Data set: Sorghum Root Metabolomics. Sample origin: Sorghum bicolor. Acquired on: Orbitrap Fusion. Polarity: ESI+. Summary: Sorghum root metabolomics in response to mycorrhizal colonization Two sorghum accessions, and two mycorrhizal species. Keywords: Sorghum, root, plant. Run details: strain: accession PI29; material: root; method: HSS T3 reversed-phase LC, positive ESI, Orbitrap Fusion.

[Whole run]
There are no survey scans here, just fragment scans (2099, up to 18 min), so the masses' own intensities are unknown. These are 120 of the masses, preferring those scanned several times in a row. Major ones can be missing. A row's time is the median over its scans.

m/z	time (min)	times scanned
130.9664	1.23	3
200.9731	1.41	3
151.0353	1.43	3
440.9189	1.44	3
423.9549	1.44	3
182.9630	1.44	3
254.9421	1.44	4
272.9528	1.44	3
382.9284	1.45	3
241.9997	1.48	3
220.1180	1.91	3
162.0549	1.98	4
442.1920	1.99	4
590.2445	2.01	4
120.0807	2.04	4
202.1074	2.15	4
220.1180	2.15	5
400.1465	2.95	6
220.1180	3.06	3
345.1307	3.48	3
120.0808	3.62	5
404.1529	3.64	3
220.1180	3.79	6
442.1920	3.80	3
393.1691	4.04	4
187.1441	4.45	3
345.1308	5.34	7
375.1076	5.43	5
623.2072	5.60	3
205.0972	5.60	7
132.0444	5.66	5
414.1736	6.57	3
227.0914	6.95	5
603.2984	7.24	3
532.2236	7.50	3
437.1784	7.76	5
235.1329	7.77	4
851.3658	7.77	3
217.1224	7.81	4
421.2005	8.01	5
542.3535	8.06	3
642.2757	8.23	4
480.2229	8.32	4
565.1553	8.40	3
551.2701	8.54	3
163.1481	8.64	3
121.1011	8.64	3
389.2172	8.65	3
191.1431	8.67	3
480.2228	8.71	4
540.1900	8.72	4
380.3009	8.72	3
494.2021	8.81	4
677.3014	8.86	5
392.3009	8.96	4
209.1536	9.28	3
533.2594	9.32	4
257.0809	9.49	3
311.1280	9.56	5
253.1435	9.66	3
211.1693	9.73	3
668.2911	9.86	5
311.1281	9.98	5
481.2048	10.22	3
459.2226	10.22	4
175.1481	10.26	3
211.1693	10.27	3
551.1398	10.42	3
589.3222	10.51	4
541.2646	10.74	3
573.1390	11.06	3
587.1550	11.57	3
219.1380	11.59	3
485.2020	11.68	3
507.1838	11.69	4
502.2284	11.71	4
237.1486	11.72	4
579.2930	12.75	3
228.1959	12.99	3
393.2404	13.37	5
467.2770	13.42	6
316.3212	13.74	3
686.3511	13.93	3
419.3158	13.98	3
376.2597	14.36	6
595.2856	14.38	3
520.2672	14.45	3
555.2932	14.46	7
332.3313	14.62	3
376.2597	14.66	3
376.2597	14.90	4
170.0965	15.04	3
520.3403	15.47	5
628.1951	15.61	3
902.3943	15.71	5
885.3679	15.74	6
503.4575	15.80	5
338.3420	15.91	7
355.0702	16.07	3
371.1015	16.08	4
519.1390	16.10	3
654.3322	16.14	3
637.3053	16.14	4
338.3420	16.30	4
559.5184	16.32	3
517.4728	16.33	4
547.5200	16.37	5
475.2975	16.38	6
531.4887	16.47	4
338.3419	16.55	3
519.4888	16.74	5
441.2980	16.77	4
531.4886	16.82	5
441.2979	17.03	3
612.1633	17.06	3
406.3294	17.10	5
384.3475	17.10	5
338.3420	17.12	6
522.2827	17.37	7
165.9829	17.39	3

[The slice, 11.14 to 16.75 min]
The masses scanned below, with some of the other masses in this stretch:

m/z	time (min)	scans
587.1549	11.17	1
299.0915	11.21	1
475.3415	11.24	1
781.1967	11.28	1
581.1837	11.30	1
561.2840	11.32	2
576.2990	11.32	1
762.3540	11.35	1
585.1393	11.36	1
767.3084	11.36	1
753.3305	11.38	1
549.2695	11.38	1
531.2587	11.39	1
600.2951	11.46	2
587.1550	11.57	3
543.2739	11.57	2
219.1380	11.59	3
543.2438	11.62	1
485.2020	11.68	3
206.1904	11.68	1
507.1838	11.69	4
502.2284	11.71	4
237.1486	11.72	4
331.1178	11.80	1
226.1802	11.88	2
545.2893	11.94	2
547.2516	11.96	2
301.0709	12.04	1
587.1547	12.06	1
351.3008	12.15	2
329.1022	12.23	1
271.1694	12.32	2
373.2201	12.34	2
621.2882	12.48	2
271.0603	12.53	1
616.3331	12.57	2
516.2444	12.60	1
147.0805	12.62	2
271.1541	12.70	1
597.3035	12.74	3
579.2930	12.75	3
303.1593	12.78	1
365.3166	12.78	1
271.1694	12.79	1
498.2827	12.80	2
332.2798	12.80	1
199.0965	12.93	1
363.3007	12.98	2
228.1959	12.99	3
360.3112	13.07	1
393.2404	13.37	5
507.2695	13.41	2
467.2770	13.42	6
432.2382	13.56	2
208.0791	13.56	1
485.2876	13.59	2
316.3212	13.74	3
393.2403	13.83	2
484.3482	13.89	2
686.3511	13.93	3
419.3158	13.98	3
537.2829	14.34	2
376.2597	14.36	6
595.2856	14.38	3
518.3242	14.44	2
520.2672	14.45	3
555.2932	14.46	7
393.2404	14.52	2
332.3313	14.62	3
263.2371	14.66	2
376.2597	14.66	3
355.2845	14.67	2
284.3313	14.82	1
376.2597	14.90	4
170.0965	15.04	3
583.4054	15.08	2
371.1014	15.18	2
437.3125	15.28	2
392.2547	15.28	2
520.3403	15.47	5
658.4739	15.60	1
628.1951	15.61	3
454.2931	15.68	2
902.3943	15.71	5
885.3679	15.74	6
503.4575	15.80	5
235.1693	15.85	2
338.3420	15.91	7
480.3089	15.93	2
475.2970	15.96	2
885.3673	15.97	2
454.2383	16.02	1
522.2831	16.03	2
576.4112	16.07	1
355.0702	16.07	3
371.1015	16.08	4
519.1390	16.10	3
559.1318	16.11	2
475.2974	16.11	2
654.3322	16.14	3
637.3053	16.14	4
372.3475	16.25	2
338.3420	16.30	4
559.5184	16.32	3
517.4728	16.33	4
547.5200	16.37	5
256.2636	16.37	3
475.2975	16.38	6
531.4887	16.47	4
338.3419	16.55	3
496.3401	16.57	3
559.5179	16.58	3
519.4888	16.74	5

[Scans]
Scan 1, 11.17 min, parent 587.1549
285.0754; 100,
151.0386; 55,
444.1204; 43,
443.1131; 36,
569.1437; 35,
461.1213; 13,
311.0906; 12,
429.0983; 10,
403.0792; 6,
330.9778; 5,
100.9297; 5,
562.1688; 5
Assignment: Likely formula C32H26O11 ([M+H]+, ion C32H27O11+).
Peak assignments: 151.0386 C8H7O3+ | 285.0754 C16H13O5+ | 311.0906 C18H15O5+ | 403.0792 C23H15O7+ | 461.1213 C26H21O8+ | 569.1437 C32H25O10+ (H2O lost)

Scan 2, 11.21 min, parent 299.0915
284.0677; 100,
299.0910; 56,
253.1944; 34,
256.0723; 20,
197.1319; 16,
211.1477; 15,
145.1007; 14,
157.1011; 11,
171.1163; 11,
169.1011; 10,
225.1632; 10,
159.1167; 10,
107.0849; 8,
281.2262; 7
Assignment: Likely formula C17H14O5 ([M+H]+, ion C17H15O5+).
Peak assignments: 169.1011 C13H13+ | 256.0723 C15H12O4+• | 284.0677 C16H12O5+• | 299.0910 C17H15O5+ precursor

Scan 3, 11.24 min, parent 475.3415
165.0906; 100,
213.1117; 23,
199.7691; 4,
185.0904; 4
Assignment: Tentative composition C29H47O5+. This scan alone may not settle the call.
Peak assignments: 165.0906 C10H13O2+ | 213.1117 C11H17O4+

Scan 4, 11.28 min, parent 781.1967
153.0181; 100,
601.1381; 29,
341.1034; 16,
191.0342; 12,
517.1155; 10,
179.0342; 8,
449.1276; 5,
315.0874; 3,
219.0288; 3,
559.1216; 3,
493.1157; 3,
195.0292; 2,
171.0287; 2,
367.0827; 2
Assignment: Tentative composition C38H37O18+.
Peak assignments: 153.0181 C7H5O4+ | 179.0342 C9H7O4+ | 449.1276 C18H25O13+ | 517.1155 C21H25O15+ | 601.1381 C25H29O17+

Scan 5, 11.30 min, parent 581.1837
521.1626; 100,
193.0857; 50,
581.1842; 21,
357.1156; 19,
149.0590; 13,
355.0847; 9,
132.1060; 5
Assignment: Likely formula C25H34O14 ([M+Na]+, ion C25H34NaO14+).
Peak assignments: 149.0590 C9H9O2+ | 193.0857 C11H13O3+ | 581.1842 C25H34NaO14+ precursor

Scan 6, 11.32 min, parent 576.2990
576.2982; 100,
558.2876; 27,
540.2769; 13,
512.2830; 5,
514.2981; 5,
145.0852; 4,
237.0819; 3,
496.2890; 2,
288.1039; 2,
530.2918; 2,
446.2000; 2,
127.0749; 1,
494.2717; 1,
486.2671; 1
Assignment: By mass alone: 145.0852 C7H13O3+, 127.0749 C7H11O2+.

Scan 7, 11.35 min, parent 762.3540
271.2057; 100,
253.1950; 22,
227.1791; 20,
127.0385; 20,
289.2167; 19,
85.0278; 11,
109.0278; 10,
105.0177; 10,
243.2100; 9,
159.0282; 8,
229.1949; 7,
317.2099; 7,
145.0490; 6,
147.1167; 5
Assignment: Likely formula C35H52O17 ([M+NH4]+, ion C35H56NO17+).

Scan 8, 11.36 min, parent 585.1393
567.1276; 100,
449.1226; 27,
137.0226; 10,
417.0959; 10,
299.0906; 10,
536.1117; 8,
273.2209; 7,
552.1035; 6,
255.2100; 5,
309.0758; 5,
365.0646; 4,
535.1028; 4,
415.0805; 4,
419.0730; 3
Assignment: Tentative composition C32H25O11+.
Peak assignments: 137.0226 C7H5O3+ | 299.0906 C17H15O5+ | 417.0959 C24H17O7+ | 449.1226 C25H21O8+ | 567.1276 C32H23O10+ (H2O lost)

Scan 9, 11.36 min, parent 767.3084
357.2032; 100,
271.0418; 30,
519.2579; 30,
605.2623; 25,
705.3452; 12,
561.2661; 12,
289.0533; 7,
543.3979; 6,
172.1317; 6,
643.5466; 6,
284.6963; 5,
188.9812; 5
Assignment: Comes out with scan 7, and together they fit one molecule, C35H52O17, as [M+NH4]+ there and [M+Na]+ here. So this ion is probably C35H52NaO17+.
Peak assignments: 271.0418 C9H12NaO8+ | 357.2032 C20H30NaO4+ | 519.2579 C28H39O9+

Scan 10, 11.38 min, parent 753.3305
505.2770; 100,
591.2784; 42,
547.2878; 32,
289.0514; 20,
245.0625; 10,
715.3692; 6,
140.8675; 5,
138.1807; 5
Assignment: Likely formula C35H54O16 ([M+Na]+, ion C35H54NaO16+).
Peak assignments: 245.0625 C8H14NaO7+ | 289.0514 C9H14NaO9+ | 505.2770 C28H41O8+ | 547.2878 C30H43O9+ | 591.2784 C31H43O11+

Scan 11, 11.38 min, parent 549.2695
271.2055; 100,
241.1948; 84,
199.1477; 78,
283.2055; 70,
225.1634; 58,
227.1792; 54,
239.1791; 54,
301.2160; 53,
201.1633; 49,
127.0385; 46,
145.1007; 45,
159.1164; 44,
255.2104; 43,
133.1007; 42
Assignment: Ion formula C29H41O10+; adduct and structure open.
Peak assignments: 127.0385 C6H7O3+ | 133.1007 C10H13+ | 145.1007 C11H13+ | 159.1164 C12H15+ | 199.1477 C15H19+ | 201.1633 C15H21+ | 225.1634 C17H21+ | 227.1792 C17H23+ | 239.1791 C18H23+ | 241.1948 C18H25+ | 255.2104 C19H27+ | 271.2055 C19H27O+ | 283.2055 C20H27O+ | 301.2160 C20H29O2+

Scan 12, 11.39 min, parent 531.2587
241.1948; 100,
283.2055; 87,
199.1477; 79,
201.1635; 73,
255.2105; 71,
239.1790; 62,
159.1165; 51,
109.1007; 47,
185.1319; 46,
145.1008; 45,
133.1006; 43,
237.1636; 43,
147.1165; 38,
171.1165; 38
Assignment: Tentative composition C29H39O9+.
Peak assignments: 109.1007 C8H13+ | 133.1006 C10H13+ | 145.1008 C11H13+ | 147.1165 C11H15+ | 159.1165 C12H15+ | 171.1165 C13H15+ | 185.1319 C14H17+ | 199.1477 C15H19+ | 201.1635 C15H21+ | 237.1636 C18H21+ | 239.1790 C18H23+ | 241.1948 C18H25+ | 255.2105 C19H27+ | 283.2055 C20H27O+

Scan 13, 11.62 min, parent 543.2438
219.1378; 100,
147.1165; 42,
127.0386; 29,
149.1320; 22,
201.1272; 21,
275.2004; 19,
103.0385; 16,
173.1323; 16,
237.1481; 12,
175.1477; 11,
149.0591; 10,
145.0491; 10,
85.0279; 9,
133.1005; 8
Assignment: Ion formula C26H39O12+; adduct and structure open.
Peak assignments: 85.0279 C4H5O2+ | 103.0385 C4H7O3+ | 127.0386 C6H7O3+ | 133.1005 C10H13+ | 145.0491 C6H9O4+ | 147.1165 C11H15+ | 149.0591 C9H9O2+ | 149.1320 C11H17+ | 173.1323 C13H17+ | 175.1477 C13H19+ | 201.1272 C14H17O+ | 219.1378 C14H19O2+ | 237.1481 C14H21O3+ | 275.2004 C18H27O2+

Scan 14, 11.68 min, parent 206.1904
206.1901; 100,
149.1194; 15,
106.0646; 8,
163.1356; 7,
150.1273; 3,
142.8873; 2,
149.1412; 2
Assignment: Likely formula C14H23N ([M+H]+, ion C14H24N+).
Peak assignments: 106.0646 C7H8N+ | 149.1194 C10H15N+• | 150.1273 C10H16N+ (C4H8 lost) | 163.1356 C11H17N+• | 206.1901 C14H24N+ precursor

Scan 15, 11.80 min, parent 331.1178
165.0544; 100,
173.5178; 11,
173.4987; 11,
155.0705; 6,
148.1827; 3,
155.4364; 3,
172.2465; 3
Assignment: Ion formula C18H19O6+; adduct and structure open.
Possible structures for C18H18O6 [M+H]+ (probability): Veratril, COc1ccc(C(=O)C(=O)c2ccc(OC)c(OC)c2)cc1OC: 37% | none of these: 63%
Peak assignments: 155.0705 C8H11O3+ | 165.0544 C9H9O3+

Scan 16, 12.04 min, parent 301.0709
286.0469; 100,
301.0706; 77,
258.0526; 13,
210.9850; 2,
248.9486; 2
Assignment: Ion formula C16H13O6+; adduct and structure open. Class: Flavonoids.
Peak assignments: 286.0469 C15H10O6+• | 301.0706 C16H13O6+ precursor

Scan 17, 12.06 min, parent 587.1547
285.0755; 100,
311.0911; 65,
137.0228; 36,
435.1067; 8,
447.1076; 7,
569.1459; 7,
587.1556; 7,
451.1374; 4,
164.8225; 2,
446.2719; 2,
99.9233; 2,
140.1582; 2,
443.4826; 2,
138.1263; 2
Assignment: Tentative composition C32H27O11+.
Peak assignments: 137.0228 C7H5O3+ | 285.0755 C16H13O5+ | 311.0911 C18H15O5+ | 435.1067 C24H19O8+ | 451.1374 C25H23O8+ | 587.1556 C32H27O11+ precursor

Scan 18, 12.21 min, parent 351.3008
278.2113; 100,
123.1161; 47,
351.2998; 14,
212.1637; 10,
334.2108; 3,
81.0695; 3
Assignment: Likely formula C21H38N2O2 ([M+H]+, ion C21H39N2O2+).
Possible structures for C21H38N2O2 [M+H]+ (probability): CCCCCCCCC1CC(=O)N(C2CC(C)(C)NC(C)(C)C2)C1=O: 23% | CCC1C(=O)N(C2CC(C)(C)NC(C)(C)C2)C(=O)C1C(C)(CC)CC: 5% | CCC(C)(C)CC1C(=O)N(C2CC(C)(C)NC(C)(C)C2)C(=O)C1(C)C: 4% | none of these: 68%
Peak assignments: 123.1161 C9H15+ | 212.1637 C12H22NO2+ | 278.2113 C17H28NO2+ (C4H11N lost) | 351.2998 C21H39N2O2+ precursor

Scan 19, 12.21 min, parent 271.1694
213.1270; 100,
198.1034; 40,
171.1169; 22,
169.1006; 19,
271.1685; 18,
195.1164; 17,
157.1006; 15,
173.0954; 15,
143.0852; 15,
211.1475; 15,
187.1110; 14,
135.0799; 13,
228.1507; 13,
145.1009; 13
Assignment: Ion formula C18H23O2+; adduct and structure open.
Peak assignments: 135.0799 C9H11O+ | 143.0852 C11H11+ | 145.1009 C11H13+ | 157.1006 C12H13+ | 169.1006 C13H13+ | 171.1169 C13H15+ | 173.0954 C12H13O+ (C6H10O lost) | 187.1110 C13H15O+ (C5H8O lost) | 195.1164 C15H15+ (C3H8O2 lost) | 198.1034 C14H14O+• | 211.1475 C16H19+ (C2H4O2 lost) | 213.1270 C15H17O+ (C3H6O lost) | 228.1507 C16H20O+• | 271.1685 C18H23O2+ precursor

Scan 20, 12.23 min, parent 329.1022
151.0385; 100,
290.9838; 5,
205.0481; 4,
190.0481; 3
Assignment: Ion formula C18H17O6+; adduct and structure open.
Peak assignments: 151.0385 C8H7O3+ | 205.0481 C11H9O4+

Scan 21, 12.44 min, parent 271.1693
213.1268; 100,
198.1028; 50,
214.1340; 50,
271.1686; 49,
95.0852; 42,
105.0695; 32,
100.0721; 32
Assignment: The ion is best explained as C18H23O2+.
Peak assignments: 95.0852 C7H11+ | 105.0695 C8H9+ | 198.1028 C14H14O+• | 213.1268 C15H17O+ (C3H6O lost) | 214.1340 C15H18O+• | 271.1686 C18H23O2+ precursor

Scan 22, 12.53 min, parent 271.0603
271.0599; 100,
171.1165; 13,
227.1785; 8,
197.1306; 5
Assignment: Tentative composition C15H11O5+. This scan alone may not settle the call.

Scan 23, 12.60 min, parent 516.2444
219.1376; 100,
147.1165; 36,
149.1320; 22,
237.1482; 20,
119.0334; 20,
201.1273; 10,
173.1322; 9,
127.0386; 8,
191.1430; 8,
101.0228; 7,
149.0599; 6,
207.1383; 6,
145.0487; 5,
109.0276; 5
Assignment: Likely formula C24H34O11 ([M+NH4]+, ion C24H38NO11+).
Peak assignments: 101.0228 C4H5O3+ | 109.0276 C6H5O2+ | 119.0334 C4H7O4+ | 127.0386 C6H7O3+ | 145.0487 C6H9O4+ | 147.1165 C11H15+ | 149.0599 C9H9O2+ | 149.1320 C11H17+ | 173.1322 C13H17+ | 191.1430 C13H19O+ | 201.1273 C14H17O+ | 219.1376 C14H19O2+ | 237.1482 C14H21O3+

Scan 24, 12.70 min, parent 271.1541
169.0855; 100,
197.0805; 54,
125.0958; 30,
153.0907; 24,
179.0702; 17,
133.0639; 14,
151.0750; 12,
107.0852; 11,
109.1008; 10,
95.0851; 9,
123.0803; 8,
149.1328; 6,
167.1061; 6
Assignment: Likely formula C14H22O5 ([M+H]+, ion C14H23O5+).
Peak assignments: 95.0851 C7H11+ | 107.0852 C8H11+ | 109.1008 C8H13+ | 123.0803 C8H11O+ | 125.0958 C8H13O+ | 133.0639 C9H9O+ | 149.1328 C11H17+ | 151.0750 C9H11O2+ | 153.0907 C9H13O2+ | 167.1061 C10H15O2+ | 169.0855 C9H13O3+ | 197.0805 C10H13O4+ (C4H10O lost)

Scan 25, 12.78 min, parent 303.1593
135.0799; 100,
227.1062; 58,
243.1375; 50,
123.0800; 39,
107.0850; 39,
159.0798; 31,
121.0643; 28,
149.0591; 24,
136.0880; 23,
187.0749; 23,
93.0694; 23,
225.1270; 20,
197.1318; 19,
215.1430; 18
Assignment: Likely formula C18H22O4 ([M+H]+, ion C18H23O4+).
Peak assignments: 93.0694 C7H9+ | 107.0850 C8H11+ | 121.0643 C8H9O+ | 123.0800 C8H11O+ | 135.0799 C9H11O+ | 136.0880 C9H12O+• | 149.0591 C9H9O2+ | 159.0798 C11H11O+ | 187.0749 C12H11O2+ | 197.1318 C15H17+ | 215.1430 C15H19O+ (C3H4O3 lost) | 225.1270 C16H17O+ (C2H6O3 lost) | 227.1062 C15H15O2+ (C3H8O2 lost) | 243.1375 C16H19O2+ (C2H4O2 lost)

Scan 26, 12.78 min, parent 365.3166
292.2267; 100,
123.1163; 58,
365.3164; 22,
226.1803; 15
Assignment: Likely formula C22H40N2O2 ([M+H]+, ion C22H41N2O2+).
Possible structures for C22H40N2O2 [M+H]+ (probability): CCC(C)(CC)C1C(=O)N(C2CC(C)(C)NC(C)(C)C2)C(=O)C1C(C)C: 6% | CCCCCCCCCC1CC(=O)N(C2CC(C)(C)NC(C)(C)C2)C1=O (in silico): 4% | none of these: 90%
Peak assignments: 123.1163 C9H15+ | 226.1803 C13H24NO2+ | 292.2267 C18H30NO2+ (C4H11N lost) | 365.3164 C22H41N2O2+ precursor

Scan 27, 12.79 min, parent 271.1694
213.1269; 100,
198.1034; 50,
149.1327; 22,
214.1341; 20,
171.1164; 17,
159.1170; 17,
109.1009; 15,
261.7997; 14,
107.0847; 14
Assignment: Tentative composition C18H23O2+.
Peak assignments: 107.0847 C8H11+ | 109.1009 C8H13+ | 149.1327 C11H17+ | 159.1170 C12H15+ | 171.1164 C13H15+ | 198.1034 C14H14O+• | 213.1269 C15H17O+ (C3H6O lost) | 214.1341 C15H18O+•

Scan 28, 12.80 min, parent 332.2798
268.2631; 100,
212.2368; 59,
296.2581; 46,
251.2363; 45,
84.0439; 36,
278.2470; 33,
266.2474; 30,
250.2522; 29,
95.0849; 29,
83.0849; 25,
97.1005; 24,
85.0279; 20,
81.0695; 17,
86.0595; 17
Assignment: Likely formula C18H37NO4 ([M+H]+, ion C18H38NO4+).
Peak assignments: 81.0695 C6H9+ | 83.0849 C6H11+ | 84.0439 C4H6NO+ | 85.0279 C4H5O2+ | 86.0595 C4H8NO+ | 95.0849 C7H11+ | 97.1005 C7H13+ | 212.2368 C14H30N+ | 250.2522 C17H32N+ | 251.2363 C17H31O+ | 266.2474 C17H32NO+ | 268.2631 C17H34NO+ (CH2O2 + H2O lost) | 278.2470 C18H32NO+ (3 H2O lost) | 296.2581 C18H34NO2+ (2 H2O lost)

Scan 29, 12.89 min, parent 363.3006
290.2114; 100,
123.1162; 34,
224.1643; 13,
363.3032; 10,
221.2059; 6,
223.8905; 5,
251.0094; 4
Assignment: Likely formula C22H38N2O2 ([M+H]+, ion C22H39N2O2+).
Peak assignments: 123.1162 C9H15+ | 224.1643 C13H22NO2+ | 290.2114 C18H28NO2+ (C4H11N lost) | 363.3032 C22H39N2O2+ precursor

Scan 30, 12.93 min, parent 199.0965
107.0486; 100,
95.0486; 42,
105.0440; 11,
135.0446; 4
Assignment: Likely formula C10H14O4 ([M+H]+, ion C10H15O4+).
Peak assignments: 95.0486 C6H7O+ | 107.0486 C7H7O+ (C3H8O3 lost)

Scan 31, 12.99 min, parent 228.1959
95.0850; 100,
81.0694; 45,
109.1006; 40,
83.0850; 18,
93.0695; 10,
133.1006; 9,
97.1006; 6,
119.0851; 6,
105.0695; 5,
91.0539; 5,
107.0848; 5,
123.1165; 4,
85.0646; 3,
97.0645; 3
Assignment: Ion formula C13H26NO2+; adduct and structure open.
Peak assignments: 81.0694 C6H9+ | 83.0850 C6H11+ | 91.0539 C7H7+ | 93.0695 C7H9+ | 95.0850 C7H11+ | 97.1006 C7H13+ | 105.0695 C8H9+ | 107.0848 C8H11+ | 109.1006 C8H13+ | 119.0851 C9H11+ | 133.1006 C10H13+

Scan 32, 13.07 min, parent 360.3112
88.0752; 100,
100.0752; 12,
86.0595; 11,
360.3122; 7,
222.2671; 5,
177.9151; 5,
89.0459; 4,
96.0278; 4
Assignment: Tentative formulas, best first: C20H42NO4+, score 0.72. By mass alone: 100.0752 C5H10NO+, 88.0752 C4H10NO+, 86.0595 C4H8NO+.

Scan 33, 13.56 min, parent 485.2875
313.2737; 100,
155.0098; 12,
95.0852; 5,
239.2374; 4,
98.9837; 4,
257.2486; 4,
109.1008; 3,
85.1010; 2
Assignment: A weak lead: LPG 16:0, C22H45O9P, [M+H]+.

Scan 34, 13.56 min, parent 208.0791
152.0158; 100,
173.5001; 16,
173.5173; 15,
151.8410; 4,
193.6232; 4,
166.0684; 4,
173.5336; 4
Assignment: Likely formula C11H13NOS ([M+H]+, ion C11H14NOS+).
Possible structures for C11H13NOS [M+H]+ (probability): 2-Butyl-1-2-benzisothiazolin-3-one, CCCCn1sc2ccccc2c1=O: 29% | none of these: 71%
Peak assignments: 152.0158 C7H6NOS+ (C4H8 lost)

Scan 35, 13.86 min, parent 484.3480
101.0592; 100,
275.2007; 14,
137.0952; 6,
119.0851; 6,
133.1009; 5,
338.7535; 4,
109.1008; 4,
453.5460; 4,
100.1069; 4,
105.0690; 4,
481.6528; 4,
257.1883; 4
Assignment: Tentative formulas, best first: C23H50NO9+, score 0.61. The first would be C23H46O9 as [M+NH4]+. Assuming C23H50NO9+: peaks explained: 137.0952 C9H13O+, 133.1009 C10H13+, 119.0851 C9H11+, 109.1008 C8H13+, 101.0592 C5H9O2+.

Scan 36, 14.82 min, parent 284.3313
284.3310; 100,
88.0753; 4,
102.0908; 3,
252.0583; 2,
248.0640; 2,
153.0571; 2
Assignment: Tentative composition C19H42N+.

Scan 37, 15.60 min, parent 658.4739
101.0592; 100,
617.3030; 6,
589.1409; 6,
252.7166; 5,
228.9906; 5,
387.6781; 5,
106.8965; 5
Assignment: Tentative formulas, best first: C32H68NO12+, score 0.20. By mass alone: 101.0592 C5H9O2+.

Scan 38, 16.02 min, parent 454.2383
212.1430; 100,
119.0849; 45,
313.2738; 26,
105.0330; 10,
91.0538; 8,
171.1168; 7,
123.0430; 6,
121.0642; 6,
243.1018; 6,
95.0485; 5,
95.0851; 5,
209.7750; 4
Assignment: By mass alone: 121.0642 C8H9O+, 119.0849 C9H11+, 95.0485 C6H7O+, 91.0538 C7H7+.

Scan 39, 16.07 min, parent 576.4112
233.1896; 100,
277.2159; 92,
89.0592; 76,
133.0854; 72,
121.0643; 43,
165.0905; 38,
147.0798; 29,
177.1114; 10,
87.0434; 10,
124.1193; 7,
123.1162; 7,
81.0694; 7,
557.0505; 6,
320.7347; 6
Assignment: Tentatively CCCCCCCCc1ccc(OCCOCCOCCOCCOCCOCCOCCOCCO)cc1 or a related isomer (C30H54O9, [M+NH4]+). Class: Benzene and substituted derivatives.
Peak assignments: 81.0694 C6H9+ | 87.0434 C4H7O2+ | 89.0592 C4H9O2+ | 121.0643 C8H9O+ | 123.1162 C9H15+ | 133.0854 C6H13O3+ | 147.0798 C10H11O+ | 165.0905 C10H13O2+ | 177.1114 C8H17O4+ | 233.1896 C16H25O+ | 277.2159 C18H29O2+

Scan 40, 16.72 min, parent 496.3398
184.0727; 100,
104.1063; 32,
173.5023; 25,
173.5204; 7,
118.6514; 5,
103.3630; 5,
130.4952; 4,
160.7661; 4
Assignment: Ion formula C24H51NO7P+; adduct and structure open. Class: Glycerophospholipids.
Peak assignments: 104.1063 C5H14NO+ | 184.0727 C5H15NO4P+

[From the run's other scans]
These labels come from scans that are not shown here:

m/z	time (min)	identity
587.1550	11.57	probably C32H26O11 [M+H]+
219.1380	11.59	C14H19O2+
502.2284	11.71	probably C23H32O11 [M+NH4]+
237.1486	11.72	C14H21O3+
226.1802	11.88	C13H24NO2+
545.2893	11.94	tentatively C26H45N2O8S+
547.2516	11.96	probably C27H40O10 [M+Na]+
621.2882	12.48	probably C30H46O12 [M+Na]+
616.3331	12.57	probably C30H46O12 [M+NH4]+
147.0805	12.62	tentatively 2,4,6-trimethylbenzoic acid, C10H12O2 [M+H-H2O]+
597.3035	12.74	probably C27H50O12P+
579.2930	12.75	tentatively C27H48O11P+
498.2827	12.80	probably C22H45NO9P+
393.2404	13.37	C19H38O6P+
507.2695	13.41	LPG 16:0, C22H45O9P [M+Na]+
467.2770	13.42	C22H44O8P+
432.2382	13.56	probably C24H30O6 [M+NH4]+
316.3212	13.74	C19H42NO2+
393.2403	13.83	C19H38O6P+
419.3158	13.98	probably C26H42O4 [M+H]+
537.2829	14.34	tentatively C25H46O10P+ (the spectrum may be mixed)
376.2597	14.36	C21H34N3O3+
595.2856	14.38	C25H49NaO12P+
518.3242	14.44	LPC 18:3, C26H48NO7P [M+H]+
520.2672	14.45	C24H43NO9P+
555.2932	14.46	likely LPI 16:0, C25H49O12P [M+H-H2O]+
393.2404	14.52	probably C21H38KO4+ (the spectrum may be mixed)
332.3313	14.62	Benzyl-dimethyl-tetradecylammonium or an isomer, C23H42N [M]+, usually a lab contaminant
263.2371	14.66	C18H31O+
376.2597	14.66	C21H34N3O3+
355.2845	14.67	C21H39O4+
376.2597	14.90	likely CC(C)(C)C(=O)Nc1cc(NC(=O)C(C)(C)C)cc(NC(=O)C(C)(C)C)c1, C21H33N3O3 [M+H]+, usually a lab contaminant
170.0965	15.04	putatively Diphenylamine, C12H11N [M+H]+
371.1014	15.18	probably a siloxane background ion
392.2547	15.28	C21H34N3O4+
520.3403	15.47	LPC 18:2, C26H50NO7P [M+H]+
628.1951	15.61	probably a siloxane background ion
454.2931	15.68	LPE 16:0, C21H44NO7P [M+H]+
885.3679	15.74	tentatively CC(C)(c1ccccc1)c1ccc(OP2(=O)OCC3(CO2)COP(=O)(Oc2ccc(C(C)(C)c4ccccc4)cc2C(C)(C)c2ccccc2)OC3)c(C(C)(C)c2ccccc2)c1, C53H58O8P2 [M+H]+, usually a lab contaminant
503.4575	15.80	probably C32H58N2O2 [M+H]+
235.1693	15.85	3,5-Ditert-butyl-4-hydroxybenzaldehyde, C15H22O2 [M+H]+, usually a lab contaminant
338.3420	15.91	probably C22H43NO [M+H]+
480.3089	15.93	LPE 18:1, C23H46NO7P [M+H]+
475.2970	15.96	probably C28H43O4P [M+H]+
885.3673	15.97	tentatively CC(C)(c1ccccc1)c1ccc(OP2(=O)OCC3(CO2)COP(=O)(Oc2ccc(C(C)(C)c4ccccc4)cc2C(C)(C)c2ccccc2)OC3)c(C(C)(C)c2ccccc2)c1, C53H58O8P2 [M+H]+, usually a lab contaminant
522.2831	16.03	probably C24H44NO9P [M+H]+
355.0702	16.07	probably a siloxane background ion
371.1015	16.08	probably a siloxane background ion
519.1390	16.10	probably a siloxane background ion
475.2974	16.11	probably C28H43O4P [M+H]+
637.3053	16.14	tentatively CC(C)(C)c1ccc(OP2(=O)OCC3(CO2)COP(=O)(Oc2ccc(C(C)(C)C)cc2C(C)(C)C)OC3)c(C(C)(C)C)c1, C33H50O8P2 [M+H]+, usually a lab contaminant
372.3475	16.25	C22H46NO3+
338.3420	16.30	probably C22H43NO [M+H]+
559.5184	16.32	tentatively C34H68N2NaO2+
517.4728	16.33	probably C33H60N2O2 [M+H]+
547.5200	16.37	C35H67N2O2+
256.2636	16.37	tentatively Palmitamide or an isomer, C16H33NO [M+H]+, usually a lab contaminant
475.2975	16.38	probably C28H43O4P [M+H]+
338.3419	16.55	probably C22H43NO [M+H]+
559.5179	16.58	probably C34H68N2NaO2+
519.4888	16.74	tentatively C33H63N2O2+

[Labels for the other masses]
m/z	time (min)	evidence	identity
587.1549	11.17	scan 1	probably C32H26O11 [M+H]+
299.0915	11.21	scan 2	probably C17H14O5 [M+H]+
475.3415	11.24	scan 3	tentatively C29H47O5+
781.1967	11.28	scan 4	tentatively C38H37O18+
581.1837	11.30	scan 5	probably C25H34O14 [M+Na]+
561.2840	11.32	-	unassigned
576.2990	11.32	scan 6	unassigned
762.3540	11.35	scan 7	probably C35H52O17 [M+NH4]+
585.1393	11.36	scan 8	tentatively C32H25O11+
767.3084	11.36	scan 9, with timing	probably [M+Na]+ of the molecule that gives 762.3540 (C35H52O17)
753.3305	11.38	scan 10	probably C35H54O16 [M+Na]+
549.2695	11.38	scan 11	C29H41O10+
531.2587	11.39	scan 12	tentatively C29H39O9+
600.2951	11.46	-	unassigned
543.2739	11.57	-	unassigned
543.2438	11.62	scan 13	C26H39O12+
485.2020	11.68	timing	probably [M+H]+ of the molecule that gives 502.2284 (C23H32O11)
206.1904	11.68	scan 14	probably C14H23N [M+H]+
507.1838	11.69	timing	probably [M+Na]+ of the molecule that gives 502.2284 (C23H32O11)
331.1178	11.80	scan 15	C18H19O6+
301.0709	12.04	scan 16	C16H13O6+
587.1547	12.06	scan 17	tentatively C32H27O11+
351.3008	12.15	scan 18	probably C21H38N2O2 [M+H]+
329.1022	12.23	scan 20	C18H17O6+
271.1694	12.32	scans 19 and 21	C18H23O2+
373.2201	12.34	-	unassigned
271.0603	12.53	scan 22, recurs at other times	tentatively C15H11O5+ (perhaps background, or a peak's tail)
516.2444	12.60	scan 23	probably C24H34O11 [M+NH4]+
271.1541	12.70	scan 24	probably C14H22O5 [M+H]+
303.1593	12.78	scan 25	probably C18H22O4 [M+H]+
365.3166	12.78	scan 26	probably C22H40N2O2 [M+H]+
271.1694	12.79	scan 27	tentatively C18H23O2+
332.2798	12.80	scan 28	probably C18H37NO4 [M+H]+
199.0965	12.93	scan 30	probably C10H14O4 [M+H]+
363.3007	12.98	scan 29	probably C22H38N2O2 [M+H]+
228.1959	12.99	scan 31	C13H26NO2+
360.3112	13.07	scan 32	unassigned
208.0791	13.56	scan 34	probably C11H13NOS [M+H]+
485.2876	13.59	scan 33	tentatively LPG 16:0, C22H45O9P [M+H]+
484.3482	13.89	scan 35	unassigned
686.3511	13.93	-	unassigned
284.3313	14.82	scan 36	tentatively C19H42N+
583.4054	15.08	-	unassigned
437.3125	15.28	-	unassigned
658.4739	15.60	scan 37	unassigned
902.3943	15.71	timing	probably [M+NH4]+ of the molecule that gives 885.3679 (C53H58O8P2), usually a lab contaminant
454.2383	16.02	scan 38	unassigned
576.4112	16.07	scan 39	tentatively CCCCCCCCc1ccc(OCCOCCOCCOCCOCCOCCOCCOCCO)cc1 or an isomer, C30H54O9 [M+NH4]+, usually a lab contaminant
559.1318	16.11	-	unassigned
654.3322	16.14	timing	probably [M+NH4]+ of the molecule that gives 637.3053 (C33H50O8P2), usually a lab contaminant
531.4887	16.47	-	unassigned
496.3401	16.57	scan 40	C24H51NO7P+

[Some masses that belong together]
- At 11.35 min, 2 masses probably come from one molecule, C35H52O17: 762.3540 [M+NH4]+ and 767.3084 [M+Na]+.
- At 11.71 min, 3 masses probably come from one molecule, C23H32O11: 502.2284 [M+NH4]+, 485.2020 [M+H]+ and 507.1838 [M+Na]+.
- At 15.74 min, 2 masses probably come from one molecule, tentatively CC(C)(c1ccccc1)c1ccc(OP2(=O)OCC3(CO2)COP(=O)(Oc2ccc(C(C)(C)c4ccccc4)cc2C(C)(C)c2ccccc2)OC3)c(C(C)(C)c2ccccc2)c1 (C53H58O8P2), usually a lab contaminant: 885.3679 [M+H]+ and 902.3943 [M+NH4]+.
- At 16.14 min, 2 masses probably come from one molecule, tentatively CC(C)(C)c1ccc(OP2(=O)OCC3(CO2)COP(=O)(Oc2ccc(C(C)(C)C)cc2C(C)(C)C)OC3)c(C(C)(C)C)c1 (C33H50O8P2), usually a lab contaminant: 637.3053 [M+H]+ and 654.3322 [M+NH4]+.